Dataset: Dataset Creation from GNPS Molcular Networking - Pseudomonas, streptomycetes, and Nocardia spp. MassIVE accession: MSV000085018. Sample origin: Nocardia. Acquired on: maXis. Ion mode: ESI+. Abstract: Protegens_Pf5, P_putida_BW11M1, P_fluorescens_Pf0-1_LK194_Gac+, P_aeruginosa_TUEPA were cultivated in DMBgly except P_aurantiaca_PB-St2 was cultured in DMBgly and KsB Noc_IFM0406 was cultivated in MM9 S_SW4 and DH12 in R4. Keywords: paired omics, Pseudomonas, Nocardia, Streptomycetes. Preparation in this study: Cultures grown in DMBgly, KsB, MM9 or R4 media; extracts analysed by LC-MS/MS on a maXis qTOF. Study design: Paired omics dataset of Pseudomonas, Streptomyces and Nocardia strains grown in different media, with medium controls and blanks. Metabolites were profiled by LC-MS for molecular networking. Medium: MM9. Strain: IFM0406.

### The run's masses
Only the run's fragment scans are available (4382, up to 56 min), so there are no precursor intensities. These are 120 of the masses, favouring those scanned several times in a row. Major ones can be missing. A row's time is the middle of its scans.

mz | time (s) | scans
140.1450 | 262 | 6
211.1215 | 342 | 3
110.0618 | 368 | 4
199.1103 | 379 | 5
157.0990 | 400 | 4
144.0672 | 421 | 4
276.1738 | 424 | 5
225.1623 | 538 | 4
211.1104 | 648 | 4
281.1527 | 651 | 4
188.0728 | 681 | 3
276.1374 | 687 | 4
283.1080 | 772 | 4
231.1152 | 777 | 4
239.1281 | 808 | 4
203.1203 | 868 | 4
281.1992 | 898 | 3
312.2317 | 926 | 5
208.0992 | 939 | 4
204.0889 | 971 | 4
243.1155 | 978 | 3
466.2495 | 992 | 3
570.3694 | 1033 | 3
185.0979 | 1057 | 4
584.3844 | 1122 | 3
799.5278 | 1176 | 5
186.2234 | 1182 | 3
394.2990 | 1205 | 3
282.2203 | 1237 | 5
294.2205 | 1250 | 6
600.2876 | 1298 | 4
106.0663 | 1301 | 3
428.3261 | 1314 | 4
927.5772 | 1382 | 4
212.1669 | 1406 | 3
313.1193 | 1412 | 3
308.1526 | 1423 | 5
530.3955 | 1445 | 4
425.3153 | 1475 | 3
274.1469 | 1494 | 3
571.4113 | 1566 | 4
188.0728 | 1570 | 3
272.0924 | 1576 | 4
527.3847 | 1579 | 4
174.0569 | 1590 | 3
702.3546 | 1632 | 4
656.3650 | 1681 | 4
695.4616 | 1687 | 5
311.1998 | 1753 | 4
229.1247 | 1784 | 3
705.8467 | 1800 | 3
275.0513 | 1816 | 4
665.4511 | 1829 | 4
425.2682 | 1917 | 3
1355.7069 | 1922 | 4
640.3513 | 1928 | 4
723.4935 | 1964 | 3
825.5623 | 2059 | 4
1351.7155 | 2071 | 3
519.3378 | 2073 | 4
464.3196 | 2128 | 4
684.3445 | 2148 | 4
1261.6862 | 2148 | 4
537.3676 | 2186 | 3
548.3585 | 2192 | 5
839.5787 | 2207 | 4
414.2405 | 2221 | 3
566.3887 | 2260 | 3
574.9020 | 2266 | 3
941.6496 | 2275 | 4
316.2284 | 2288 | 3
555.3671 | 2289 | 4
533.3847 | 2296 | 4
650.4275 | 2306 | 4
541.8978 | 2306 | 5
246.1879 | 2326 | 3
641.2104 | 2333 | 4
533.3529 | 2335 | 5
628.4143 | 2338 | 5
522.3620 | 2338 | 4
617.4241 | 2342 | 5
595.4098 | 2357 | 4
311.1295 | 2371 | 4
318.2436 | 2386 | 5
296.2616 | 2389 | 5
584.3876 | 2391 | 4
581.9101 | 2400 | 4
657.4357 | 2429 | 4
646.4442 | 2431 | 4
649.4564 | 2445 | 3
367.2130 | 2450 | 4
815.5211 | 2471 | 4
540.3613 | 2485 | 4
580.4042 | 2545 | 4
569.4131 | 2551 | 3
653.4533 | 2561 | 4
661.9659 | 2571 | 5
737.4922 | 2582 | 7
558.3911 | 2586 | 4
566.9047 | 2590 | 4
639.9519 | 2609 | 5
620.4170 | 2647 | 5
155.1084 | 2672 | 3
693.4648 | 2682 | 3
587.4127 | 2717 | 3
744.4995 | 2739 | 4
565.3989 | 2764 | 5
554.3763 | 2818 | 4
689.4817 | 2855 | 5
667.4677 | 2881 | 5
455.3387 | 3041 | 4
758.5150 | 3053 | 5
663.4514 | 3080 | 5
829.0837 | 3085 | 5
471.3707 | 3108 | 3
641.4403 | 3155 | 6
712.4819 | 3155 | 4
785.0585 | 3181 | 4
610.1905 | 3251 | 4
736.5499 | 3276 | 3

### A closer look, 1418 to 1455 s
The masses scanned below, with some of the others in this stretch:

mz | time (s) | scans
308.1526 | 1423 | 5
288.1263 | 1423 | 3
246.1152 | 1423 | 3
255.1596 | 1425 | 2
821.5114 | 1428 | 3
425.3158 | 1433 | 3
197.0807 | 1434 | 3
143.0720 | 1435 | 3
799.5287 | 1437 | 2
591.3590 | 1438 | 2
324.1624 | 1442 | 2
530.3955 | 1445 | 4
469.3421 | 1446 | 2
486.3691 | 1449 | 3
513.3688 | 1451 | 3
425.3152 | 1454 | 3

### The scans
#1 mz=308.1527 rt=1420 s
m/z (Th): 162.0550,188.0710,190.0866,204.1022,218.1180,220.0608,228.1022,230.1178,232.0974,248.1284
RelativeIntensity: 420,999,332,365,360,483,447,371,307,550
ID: Likely formula C16H21NO5 ([M+H]+, ion C16H22NO5+). (p = 0.99).
Annotated peaks:
m/z 162.0550 C9H8NO2+
m/z 188.0710 C11H10NO2+
m/z 190.0866 C11H12NO2+
m/z 204.1022 C12H14NO2+
m/z 218.1180 C13H16NO2+ (C3H6O3 lost)
m/z 220.0608 C11H10NO4+ (C5H12O lost)
m/z 228.1022 C14H14NO2+
m/z 230.1178 C14H16NO2+ (C2H6O3 lost)
m/z 232.0974 C13H14NO3+ (C3H8O2 lost)
m/z 248.1284 C14H18NO3+ (C2H4O2 lost)

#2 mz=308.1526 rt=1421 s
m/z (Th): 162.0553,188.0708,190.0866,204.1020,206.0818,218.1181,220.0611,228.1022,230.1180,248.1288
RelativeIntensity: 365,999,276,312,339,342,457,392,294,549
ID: Likely formula C16H21NO5 ([M+H]+, ion C16H22NO5+). (p = 0.99).
Annotated peaks:
m/z 162.0553 C9H8NO2+
m/z 188.0708 C11H10NO2+
m/z 190.0866 C11H12NO2+
m/z 204.1020 C12H14NO2+
m/z 206.0818 C11H12NO3+
m/z 218.1181 C13H16NO2+ (C3H6O3 lost)
m/z 220.0611 C11H10NO4+ (C5H12O lost)
m/z 228.1022 C14H14NO2+
m/z 230.1180 C14H16NO2+ (C2H6O3 lost)
m/z 248.1288 C14H18NO3+ (C2H4O2 lost)

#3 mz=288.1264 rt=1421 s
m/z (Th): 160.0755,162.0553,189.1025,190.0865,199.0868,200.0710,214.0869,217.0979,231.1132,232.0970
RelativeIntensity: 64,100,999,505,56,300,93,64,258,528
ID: Best ion formula, uncertain: C16H18NO4+. (p = 0.65).
Annotated peaks:
m/z 160.0755 C10H10NO+
m/z 162.0553 C9H8NO2+
m/z 190.0865 C11H12NO2+ (C5H6O2 lost)
m/z 200.0710 C12H10NO2+ (C4H8O2 lost)
m/z 214.0869 C13H12NO2+ (C3H6O2 lost)
m/z 232.0970 C13H14NO3+ (C3H4O lost)

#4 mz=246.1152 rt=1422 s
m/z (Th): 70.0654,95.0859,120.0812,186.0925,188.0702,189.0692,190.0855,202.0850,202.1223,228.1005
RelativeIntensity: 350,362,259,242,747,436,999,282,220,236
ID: Composition C14H16NO3+; not identified further. (p = 0.98).
Annotated peaks:
m/z 70.0654 C4H8N+
m/z 95.0859 C7H11+
m/z 120.0812 C8H10N+
m/z 186.0925 C12H12NO+ (C2H4O2 lost)
m/z 188.0702 C11H10NO2+ (C3H6O lost)
m/z 190.0855 C11H12NO2+ (C3H4O lost)
m/z 202.0850 C12H12NO2+ (C2H4O lost)
m/z 202.1223 C13H16NO+ (CO2 lost)
m/z 228.1005 C14H14NO2+ (H2O lost)

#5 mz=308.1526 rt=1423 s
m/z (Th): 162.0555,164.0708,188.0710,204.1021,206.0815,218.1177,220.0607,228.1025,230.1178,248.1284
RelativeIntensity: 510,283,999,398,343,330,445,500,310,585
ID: Likely formula C16H21NO5 ([M+H]+, ion C16H22NO5+). (p = 0.99).
Annotated peaks:
m/z 162.0555 C9H8NO2+
m/z 164.0708 C9H10NO2+
m/z 188.0710 C11H10NO2+
m/z 204.1021 C12H14NO2+
m/z 206.0815 C11H12NO3+
m/z 218.1177 C13H16NO2+ (C3H6O3 lost)
m/z 220.0607 C11H10NO4+ (C5H12O lost)
m/z 228.1025 C14H14NO2+
m/z 230.1178 C14H16NO2+ (C2H6O3 lost)
m/z 248.1284 C14H18NO3+ (C2H4O2 lost)

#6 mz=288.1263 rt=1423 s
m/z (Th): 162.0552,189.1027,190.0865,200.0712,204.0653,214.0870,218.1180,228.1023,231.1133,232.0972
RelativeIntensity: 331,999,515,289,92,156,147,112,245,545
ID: Best ion formula, uncertain: C16H18NO4+. (p = 0.65).
Annotated peaks:
m/z 162.0552 C9H8NO2+
m/z 190.0865 C11H12NO2+ (C5H6O2 lost)
m/z 200.0712 C12H10NO2+ (C4H8O2 lost)
m/z 204.0653 C11H10NO3+ (C5H8O lost)
m/z 214.0870 C13H12NO2+ (C3H6O2 lost)
m/z 218.1180 C13H16NO2+ (C3H2O2 lost)
m/z 228.1023 C14H14NO2+ (C2H4O2 lost)
m/z 232.0972 C13H14NO3+ (C3H4O lost)

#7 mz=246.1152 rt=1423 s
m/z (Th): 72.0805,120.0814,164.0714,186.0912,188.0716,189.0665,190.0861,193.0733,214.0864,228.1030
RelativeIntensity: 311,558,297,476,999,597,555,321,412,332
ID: Best ion formula, uncertain: C14H16NO3+. (p = 0.85).
Annotated peaks:
m/z 72.0805 C4H10N+
m/z 120.0814 C8H10N+
m/z 164.0714 C9H10NO2+ (C5H6O lost)
m/z 186.0912 C12H12NO+ (C2H4O2 lost)
m/z 188.0716 C11H10NO2+ (C3H6O lost)
m/z 190.0861 C11H12NO2+ (C3H4O lost)
m/z 193.0733 C10H11NO3+•
m/z 214.0864 C13H12NO2+ (CH4O lost)
m/z 228.1030 C14H14NO2+ (H2O lost)

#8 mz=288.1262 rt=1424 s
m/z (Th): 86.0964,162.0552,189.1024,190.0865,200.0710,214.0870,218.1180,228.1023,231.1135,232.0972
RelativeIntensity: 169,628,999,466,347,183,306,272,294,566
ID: Best ion formula, uncertain: C16H18NO4+. (p = 0.65).
Annotated peaks:
m/z 86.0964 C5H12N+
m/z 162.0552 C9H8NO2+
m/z 190.0865 C11H12NO2+ (C5H6O2 lost)
m/z 200.0710 C12H10NO2+ (C4H8O2 lost)
m/z 214.0870 C13H12NO2+ (C3H6O2 lost)
m/z 218.1180 C13H16NO2+ (C3H2O2 lost)
m/z 228.1023 C14H14NO2+ (C2H4O2 lost)
m/z 232.0972 C13H14NO3+ (C3H4O lost)

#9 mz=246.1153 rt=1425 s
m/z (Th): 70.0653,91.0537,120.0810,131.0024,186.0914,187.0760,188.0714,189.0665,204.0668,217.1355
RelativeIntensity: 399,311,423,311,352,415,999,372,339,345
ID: Composition C14H16NO3+; not identified further. (p = 0.97).
Annotated peaks:
m/z 70.0653 C4H8N+
m/z 91.0537 C7H7+
m/z 120.0810 C8H10N+
m/z 186.0914 C12H12NO+ (C2H4O2 lost)
m/z 187.0760 C12H11O2+ (C2H5NO lost)
m/z 188.0714 C11H10NO2+ (C3H6O lost)
m/z 204.0668 C11H10NO3+ (C3H6 lost)

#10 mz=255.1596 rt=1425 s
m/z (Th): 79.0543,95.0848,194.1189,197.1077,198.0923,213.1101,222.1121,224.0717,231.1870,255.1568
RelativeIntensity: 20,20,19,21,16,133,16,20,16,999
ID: Mass differences fit C3H6 to 213.1101. Fragments with one fitting formula: 79.0543 C6H7+.

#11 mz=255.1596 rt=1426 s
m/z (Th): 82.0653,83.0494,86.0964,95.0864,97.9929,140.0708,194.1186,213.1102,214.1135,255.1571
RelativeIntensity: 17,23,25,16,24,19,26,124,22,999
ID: Mass differences fit C3H6 to 213.1102. Fragments with one fitting formula: 95.0864 C7H11+, 86.0964 C5H12N+, 82.0653 C5H8N+.

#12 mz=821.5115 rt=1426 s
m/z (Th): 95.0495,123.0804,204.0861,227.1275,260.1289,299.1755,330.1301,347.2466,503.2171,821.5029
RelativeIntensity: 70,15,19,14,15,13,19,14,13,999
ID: No annotation.

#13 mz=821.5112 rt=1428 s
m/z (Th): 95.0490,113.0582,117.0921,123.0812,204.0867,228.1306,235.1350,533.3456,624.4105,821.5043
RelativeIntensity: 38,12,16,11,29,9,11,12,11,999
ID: Fragments with one fitting formula: 123.0812 C8H11O+, 117.0921 C6H13O2+.

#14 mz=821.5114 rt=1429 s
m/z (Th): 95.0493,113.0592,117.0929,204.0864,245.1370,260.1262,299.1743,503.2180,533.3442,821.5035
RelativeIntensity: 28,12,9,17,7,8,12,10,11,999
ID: Best ion formula, uncertain: C45H73O13+. (p = 0.58).
Annotated peaks:
m/z 95.0493 C6H7O+
m/z 113.0592 C6H9O2+
m/z 245.1370 C12H21O5+
m/z 533.3442 C31H49O7+
m/z 821.5035 C45H73O13+ precursor

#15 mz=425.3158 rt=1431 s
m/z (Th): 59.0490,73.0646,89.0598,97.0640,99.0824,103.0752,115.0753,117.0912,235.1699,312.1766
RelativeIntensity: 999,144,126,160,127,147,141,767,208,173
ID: Fragments with one fitting formula: 89.0598 C4H9O2+, 59.0490 C3H7O+.

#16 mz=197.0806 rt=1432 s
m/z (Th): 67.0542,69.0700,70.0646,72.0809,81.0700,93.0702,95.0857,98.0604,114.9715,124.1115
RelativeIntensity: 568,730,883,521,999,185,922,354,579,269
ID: Fragments with one fitting formula: 95.0857 C7H11+, 93.0702 C7H9+, 81.0700 C6H9+, 69.0700 C5H9+, 67.0542 C5H7+.

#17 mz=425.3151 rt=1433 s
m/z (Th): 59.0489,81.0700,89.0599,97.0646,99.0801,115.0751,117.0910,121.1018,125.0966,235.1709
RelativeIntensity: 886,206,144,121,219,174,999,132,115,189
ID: Likely PPG (7), CC(O)COC(C)COC(C)COC(C)COC(C)COC(C)COC(C)CO (C21H44O8, [M+H]+). (p = 0.83).
Chance of each structure for C21H44O8 [M+H]+:
PPG (7), CC(O)COC(C)COC(C)COC(C)COC(C)COC(C)COC(C)CO: 83%
something else: 17%
Annotated peaks:
m/z 59.0489 C3H7O+
m/z 81.0700 C6H9+
m/z 89.0599 C4H9O2+ (*COC(C)CO)
m/z 97.0646 C6H9O+
m/z 99.0801 C6H11O+
m/z 115.0751 C6H11O2+
m/z 117.0910 C6H13O2+
m/z 121.1018 C9H13+
m/z 125.0966 C8H13O+

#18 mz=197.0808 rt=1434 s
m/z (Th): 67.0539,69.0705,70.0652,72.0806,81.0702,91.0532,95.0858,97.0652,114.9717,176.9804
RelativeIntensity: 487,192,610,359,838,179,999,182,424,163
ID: Fragments with one fitting formula: 95.0858 C7H11+, 81.0702 C6H9+, 69.0705 C5H9+, 67.0539 C5H7+.

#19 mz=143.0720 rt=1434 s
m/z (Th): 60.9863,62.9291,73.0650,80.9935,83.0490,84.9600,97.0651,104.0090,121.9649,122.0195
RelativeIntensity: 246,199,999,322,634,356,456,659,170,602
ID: Composition C7H11O3+; not identified further. Much of the strong signal is not assigned to this ion.

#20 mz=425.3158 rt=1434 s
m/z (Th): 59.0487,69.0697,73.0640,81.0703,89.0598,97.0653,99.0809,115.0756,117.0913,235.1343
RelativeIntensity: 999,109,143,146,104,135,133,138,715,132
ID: Likely PPG (7), CC(O)COC(C)COC(C)COC(C)COC(C)COC(C)COC(C)CO (C21H44O8, [M+H]+). (p = 0.75).
Chance of each structure for C21H44O8 [M+H]+:
PPG (7), CC(O)COC(C)COC(C)COC(C)COC(C)COC(C)COC(C)CO: 75%
OCCCOCCCOCCCOCCCOCCCOCCCOCCCO: 4%
something else: 21%
Annotated peaks:
m/z 59.0487 C3H7O+
m/z 69.0697 C5H9+
m/z 73.0640 C4H9O+
m/z 81.0703 C6H9+
m/z 89.0598 C4H9O2+ (*COC(C)CO)
m/z 97.0653 C6H9O+
m/z 99.0809 C6H11O+
m/z 115.0756 C6H11O2+
m/z 117.0913 C6H13O2+

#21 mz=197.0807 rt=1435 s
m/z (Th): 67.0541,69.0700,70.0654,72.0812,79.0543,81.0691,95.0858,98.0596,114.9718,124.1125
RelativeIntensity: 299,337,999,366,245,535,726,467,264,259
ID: Fragments with one fitting formula: 95.0858 C7H11+, 79.0543 C6H7+, 69.0700 C5H9+, 67.0541 C5H7+.

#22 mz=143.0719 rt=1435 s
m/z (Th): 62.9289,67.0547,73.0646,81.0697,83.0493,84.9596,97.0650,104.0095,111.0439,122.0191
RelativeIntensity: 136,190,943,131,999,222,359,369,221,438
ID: Composition C7H11O3+; not identified further. (p = 1.00).
Chance of each structure for C7H10O3 [M+H]+:
4-methoxy-5,5-dimethylfuran-2-one, COC1=CC(=O)OC1(C)C: 23%
5-methoxy-3,5-dimethylfuran-2-one, COC1(C)C=C(C)C(=O)O1: 3%
5-methoxy-4,5-dimethylfuran-2-one, COC1(C)OC(=O)C=C1C: 3%
something else: 71%
Annotated peaks:
m/z 67.0547 C5H7+ (C2H4O3 lost)
m/z 73.0646 C4H9O+ (C3H2O2 lost)
m/z 81.0697 C6H9+ (CH2O3 lost)
m/z 83.0493 C5H7O+ (C2H4O2 lost)
m/z 97.0650 C6H9O+ (CH2O2 lost)
m/z 111.0439 C6H7O2+ (CH4O lost)

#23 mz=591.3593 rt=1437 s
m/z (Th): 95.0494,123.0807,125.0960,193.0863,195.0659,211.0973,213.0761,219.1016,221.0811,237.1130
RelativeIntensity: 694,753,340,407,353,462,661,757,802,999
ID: Candidate ion formulas, none certain: C33H51O9+ 0.28.

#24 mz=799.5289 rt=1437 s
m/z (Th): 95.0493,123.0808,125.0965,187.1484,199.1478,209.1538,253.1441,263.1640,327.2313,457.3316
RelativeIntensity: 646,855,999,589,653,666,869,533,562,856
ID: Not annotated.

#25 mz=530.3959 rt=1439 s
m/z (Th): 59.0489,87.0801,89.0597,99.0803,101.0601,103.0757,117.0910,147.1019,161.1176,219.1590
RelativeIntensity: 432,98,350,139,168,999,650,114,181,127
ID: Likely formula C25H52O10 ([M+NH4]+, ion C25H56NO10+). (p = 0.90).
Chance of each structure for C25H52O10 [M+NH4]+:
CC(CO)OCC(C)OCC(C)OCC(C)OCC(C)OCC(C)OCC(C)OCCOCCO (in silico): 13%
something else: 87%
Annotated peaks:
m/z 59.0489 C3H7O+
m/z 87.0801 C5H11O+
m/z 89.0597 C4H9O2+
m/z 99.0803 C6H11O+
m/z 101.0601 C5H9O2+
m/z 103.0757 C5H11O2+
m/z 117.0910 C6H13O2+
m/z 147.1019 C7H15O3+
m/z 161.1176 C8H17O3+
m/z 219.1590 C11H23O4+

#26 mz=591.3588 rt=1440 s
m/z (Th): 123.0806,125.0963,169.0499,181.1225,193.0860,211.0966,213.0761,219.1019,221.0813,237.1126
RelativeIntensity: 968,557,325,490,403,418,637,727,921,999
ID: Candidate ion formulas, none certain: C33H51O9+ 0.27.

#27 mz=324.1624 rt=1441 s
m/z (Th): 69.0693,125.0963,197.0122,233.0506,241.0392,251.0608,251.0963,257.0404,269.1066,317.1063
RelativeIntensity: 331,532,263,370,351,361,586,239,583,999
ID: Fragments with one fitting formula: 69.0693 C5H9+.

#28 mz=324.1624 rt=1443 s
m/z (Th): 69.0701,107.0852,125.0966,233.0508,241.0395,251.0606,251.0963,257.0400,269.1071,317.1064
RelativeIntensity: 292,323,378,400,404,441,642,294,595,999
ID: Fragments with one fitting formula: 107.0852 C8H11+, 69.0701 C5H9+.

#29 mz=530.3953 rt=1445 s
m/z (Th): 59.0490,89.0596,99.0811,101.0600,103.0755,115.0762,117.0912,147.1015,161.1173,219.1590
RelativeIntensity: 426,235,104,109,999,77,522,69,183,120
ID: Likely formula C25H52O10 ([M+NH4]+, ion C25H56NO10+). (p = 0.92). Likely class: Organooxygen compounds.
Chance of each structure for C25H52O10 [M+NH4]+:
CC(CO)OCC(C)OCC(C)OCC(C)OCC(C)OCC(C)OCC(C)OCCOCCO (in silico): 13%
something else: 87%
Annotated peaks:
m/z 59.0490 C3H7O+
m/z 89.0596 C4H9O2+
m/z 99.0811 C6H11O+
m/z 101.0600 C5H9O2+
m/z 103.0755 C5H11O2+
m/z 115.0762 C6H11O2+
m/z 117.0912 C6H13O2+
m/z 147.1015 C7H15O3+
m/z 161.1173 C8H17O3+
m/z 219.1590 C11H23O4+

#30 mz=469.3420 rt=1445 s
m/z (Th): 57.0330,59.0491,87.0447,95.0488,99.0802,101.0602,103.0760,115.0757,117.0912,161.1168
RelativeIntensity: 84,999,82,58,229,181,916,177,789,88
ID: Likely formula C23H48O9 ([M+H]+, ion C23H49O9+). (p = 0.97).
Annotated peaks:
m/z 57.0330 C3H5O+
m/z 59.0491 C3H7O+
m/z 87.0447 C4H7O2+
m/z 95.0488 C6H7O+
m/z 99.0802 C6H11O+
m/z 101.0602 C5H9O2+
m/z 103.0760 C5H11O2+
m/z 115.0757 C6H11O2+
m/z 117.0912 C6H13O2+
m/z 161.1168 C8H17O3+

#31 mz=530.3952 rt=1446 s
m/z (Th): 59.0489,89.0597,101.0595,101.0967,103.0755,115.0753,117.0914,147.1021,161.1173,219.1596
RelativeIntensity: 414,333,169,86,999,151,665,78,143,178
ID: Likely formula C25H52O10 ([M+NH4]+, ion C25H56NO10+). (p = 0.92).
Chance of each structure for C25H52O10 [M+NH4]+:
CC(CO)OCC(C)OCC(C)OCC(C)OCC(C)OCC(C)OCC(C)OCCOCCO (in silico): 13%
something else: 87%
Annotated peaks:
m/z 59.0489 C3H7O+
m/z 89.0597 C4H9O2+
m/z 101.0595 C5H9O2+
m/z 101.0967 C6H13O+
m/z 103.0755 C5H11O2+
m/z 115.0753 C6H11O2+
m/z 117.0914 C6H13O2+
m/z 147.1021 C7H15O3+
m/z 161.1173 C8H17O3+
m/z 219.1596 C11H23O4+

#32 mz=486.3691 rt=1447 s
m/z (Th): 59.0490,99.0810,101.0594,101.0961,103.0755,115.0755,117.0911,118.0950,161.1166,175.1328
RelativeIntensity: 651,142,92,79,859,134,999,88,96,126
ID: Appears at about the same time as scan 30, and together they fit one molecule, C23H48O9, as [M+H]+ there and [M+NH4]+ here. The ion is then C23H52NO9+.
Chance of each structure for C23H48O9 [M+NH4]+:
CC(O)COC(C)COC(C)COC(C)COC(C)COC(C)COC(C)COCCO (in silico): 9%
CC(CO)OCC(C)OCC(C)OCC(C)OCC(C)OCC(C)OCC(C)OCCO (in silico): 3%
something else: 88%
Annotated peaks:
m/z 59.0490 C3H7O+
m/z 99.0810 C6H11O+
m/z 101.0594 C5H9O2+
m/z 101.0961 C6H13O+
m/z 103.0755 C5H11O2+
m/z 115.0755 C6H11O2+
m/z 117.0911 C6H13O2+
m/z 161.1166 C8H17O3+
m/z 175.1328 C9H19O3+

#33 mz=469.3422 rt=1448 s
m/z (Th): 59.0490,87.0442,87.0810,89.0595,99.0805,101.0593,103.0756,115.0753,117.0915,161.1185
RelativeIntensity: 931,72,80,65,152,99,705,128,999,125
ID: Likely formula C23H48O9 ([M+H]+, ion C23H49O9+). (p = 0.97).
Annotated peaks:
m/z 59.0490 C3H7O+
m/z 87.0442 C4H7O2+
m/z 87.0810 C5H11O+
m/z 89.0595 C4H9O2+
m/z 99.0805 C6H11O+
m/z 101.0593 C5H9O2+
m/z 103.0756 C5H11O2+
m/z 115.0753 C6H11O2+
m/z 117.0915 C6H13O2+

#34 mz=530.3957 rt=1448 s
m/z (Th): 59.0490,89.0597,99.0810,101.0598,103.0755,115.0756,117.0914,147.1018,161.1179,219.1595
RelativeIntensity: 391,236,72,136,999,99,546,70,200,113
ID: Likely formula C25H52O10 ([M+NH4]+, ion C25H56NO10+). (p = 0.93).
Chance of each structure for C25H52O10 [M+NH4]+:
CC(CO)OCC(C)OCC(C)OCC(C)OCC(C)OCC(C)OCC(C)OCCOCCO (in silico): 13%
something else: 87%
Annotated peaks:
m/z 59.0490 C3H7O+
m/z 89.0597 C4H9O2+
m/z 99.0810 C6H11O+
m/z 101.0598 C5H9O2+
m/z 103.0755 C5H11O2+
m/z 115.0756 C6H11O2+
m/z 117.0914 C6H13O2+
m/z 147.1018 C7H15O3+
m/z 161.1179 C8H17O3+
m/z 219.1595 C11H23O4+

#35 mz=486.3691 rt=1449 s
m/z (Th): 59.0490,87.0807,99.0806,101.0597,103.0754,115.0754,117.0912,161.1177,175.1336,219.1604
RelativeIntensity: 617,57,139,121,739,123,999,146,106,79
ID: Elutes with scan 30, and the two masses fit one molecule, C23H48O9, as [M+H]+ there and [M+NH4]+ here. The ion is then C23H52NO9+.
Chance of each structure for C23H48O9 [M+NH4]+:
CC(O)COC(C)COC(C)COC(C)COC(C)COC(C)COC(C)COCCO (in silico): 9%
CC(CO)OCC(C)OCC(C)OCC(C)OCC(C)OCC(C)OCC(C)OCCO (in silico): 3%
something else: 88%
Annotated peaks:
m/z 59.0490 C3H7O+
m/z 87.0807 C5H11O+
m/z 99.0806 C6H11O+
m/z 101.0597 C5H9O2+
m/z 103.0754 C5H11O2+
m/z 115.0754 C6H11O2+
m/z 117.0912 C6H13O2+
m/z 161.1177 C8H17O3+
m/z 175.1336 C9H19O3+
m/z 219.1604 C11H23O4+

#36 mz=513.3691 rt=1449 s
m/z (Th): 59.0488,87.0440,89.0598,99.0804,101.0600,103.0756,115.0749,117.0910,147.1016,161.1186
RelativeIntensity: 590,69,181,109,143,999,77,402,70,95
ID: Best ion formula, uncertain: C25H53O10+. Another ion of the same compound would help confirm this. (p = 0.86).
Annotated peaks:
m/z 59.0488 C3H7O+
m/z 87.0440 C4H7O2+
m/z 89.0598 C4H9O2+
m/z 99.0804 C6H11O+
m/z 101.0600 C5H9O2+
m/z 103.0756 C5H11O2+
m/z 115.0749 C6H11O2+
m/z 117.0910 C6H13O2+
m/z 147.1016 C7H15O3+

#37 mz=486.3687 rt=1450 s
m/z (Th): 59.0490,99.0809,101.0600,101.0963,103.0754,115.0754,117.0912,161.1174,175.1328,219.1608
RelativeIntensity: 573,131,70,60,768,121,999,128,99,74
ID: Comes out with scan 30, and the two masses fit one molecule, C23H48O9, as [M+H]+ there and [M+NH4]+ here. The ion is then C23H52NO9+.
Chance of each structure for C23H48O9 [M+NH4]+:
CC(O)COC(C)COC(C)COC(C)COC(C)COC(C)COC(C)COCCO (in silico): 9%
CC(CO)OCC(C)OCC(C)OCC(C)OCC(C)OCC(C)OCC(C)OCCO (in silico): 3%
something else: 88%
Annotated peaks:
m/z 59.0490 C3H7O+
m/z 99.0809 C6H11O+
m/z 101.0600 C5H9O2+
m/z 101.0963 C6H13O+
m/z 103.0754 C5H11O2+
m/z 115.0754 C6H11O2+
m/z 117.0912 C6H13O2+
m/z 161.1174 C8H17O3+
m/z 175.1328 C9H19O3+
m/z 219.1608 C11H23O4+

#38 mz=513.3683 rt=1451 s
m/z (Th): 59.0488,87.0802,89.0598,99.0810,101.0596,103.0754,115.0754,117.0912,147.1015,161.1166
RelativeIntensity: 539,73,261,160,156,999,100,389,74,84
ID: Best ion formula, uncertain: C25H53O10+. Another ion of the same compound would help confirm this. (p = 0.81).
Annotated peaks:
m/z 59.0488 C3H7O+
m/z 87.0802 C5H11O+
m/z 89.0598 C4H9O2+
m/z 99.0810 C6H11O+
m/z 101.0596 C5H9O2+
m/z 103.0754 C5H11O2+
m/z 115.0754 C6H11O2+
m/z 117.0912 C6H13O2+
m/z 147.1015 C7H15O3+
m/z 161.1166 C8H17O3+

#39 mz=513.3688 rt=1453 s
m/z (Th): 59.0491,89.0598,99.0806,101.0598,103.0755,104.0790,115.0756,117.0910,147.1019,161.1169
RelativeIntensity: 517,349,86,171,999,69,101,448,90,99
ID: Fragments with one fitting formula: 89.0598 C4H9O2+, 59.0491 C3H7O+. Candidate ion formulas, none certain: C25H53O10+ 0.18.

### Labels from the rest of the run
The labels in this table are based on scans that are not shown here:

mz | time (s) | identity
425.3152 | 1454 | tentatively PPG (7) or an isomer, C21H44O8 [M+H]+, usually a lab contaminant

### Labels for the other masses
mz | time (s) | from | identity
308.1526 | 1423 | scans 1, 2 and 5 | probably C16H21NO5 [M+H]+
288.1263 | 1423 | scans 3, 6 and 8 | tentatively C16H18NO4+
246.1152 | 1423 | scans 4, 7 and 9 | C14H16NO3+
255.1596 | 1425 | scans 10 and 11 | unknown
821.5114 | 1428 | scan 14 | tentatively C45H73O13+
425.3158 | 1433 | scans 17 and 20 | likely PPG (7), C21H44O8 [M+H]+, usually a lab contaminant
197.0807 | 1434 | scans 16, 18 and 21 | unknown
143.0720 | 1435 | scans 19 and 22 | probably C7H11O3+ (the spectrum may be mixed)
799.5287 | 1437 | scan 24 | unknown
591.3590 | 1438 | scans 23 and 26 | unknown
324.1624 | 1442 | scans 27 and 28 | unknown
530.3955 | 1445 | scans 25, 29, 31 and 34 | probably C25H52O10 [M+NH4]+
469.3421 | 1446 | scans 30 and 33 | probably C23H48O9 [M+H]+
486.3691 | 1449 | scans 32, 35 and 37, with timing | probably [M+NH4]+ of the molecule that gives 469.3421 (C23H48O9)
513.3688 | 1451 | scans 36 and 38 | tentatively C25H53O10+

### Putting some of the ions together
- At 1446 s, 2 masses probably come from one molecule, C23H48O9: 469.3421 [M+H]+ and 486.3691 [M+NH4]+.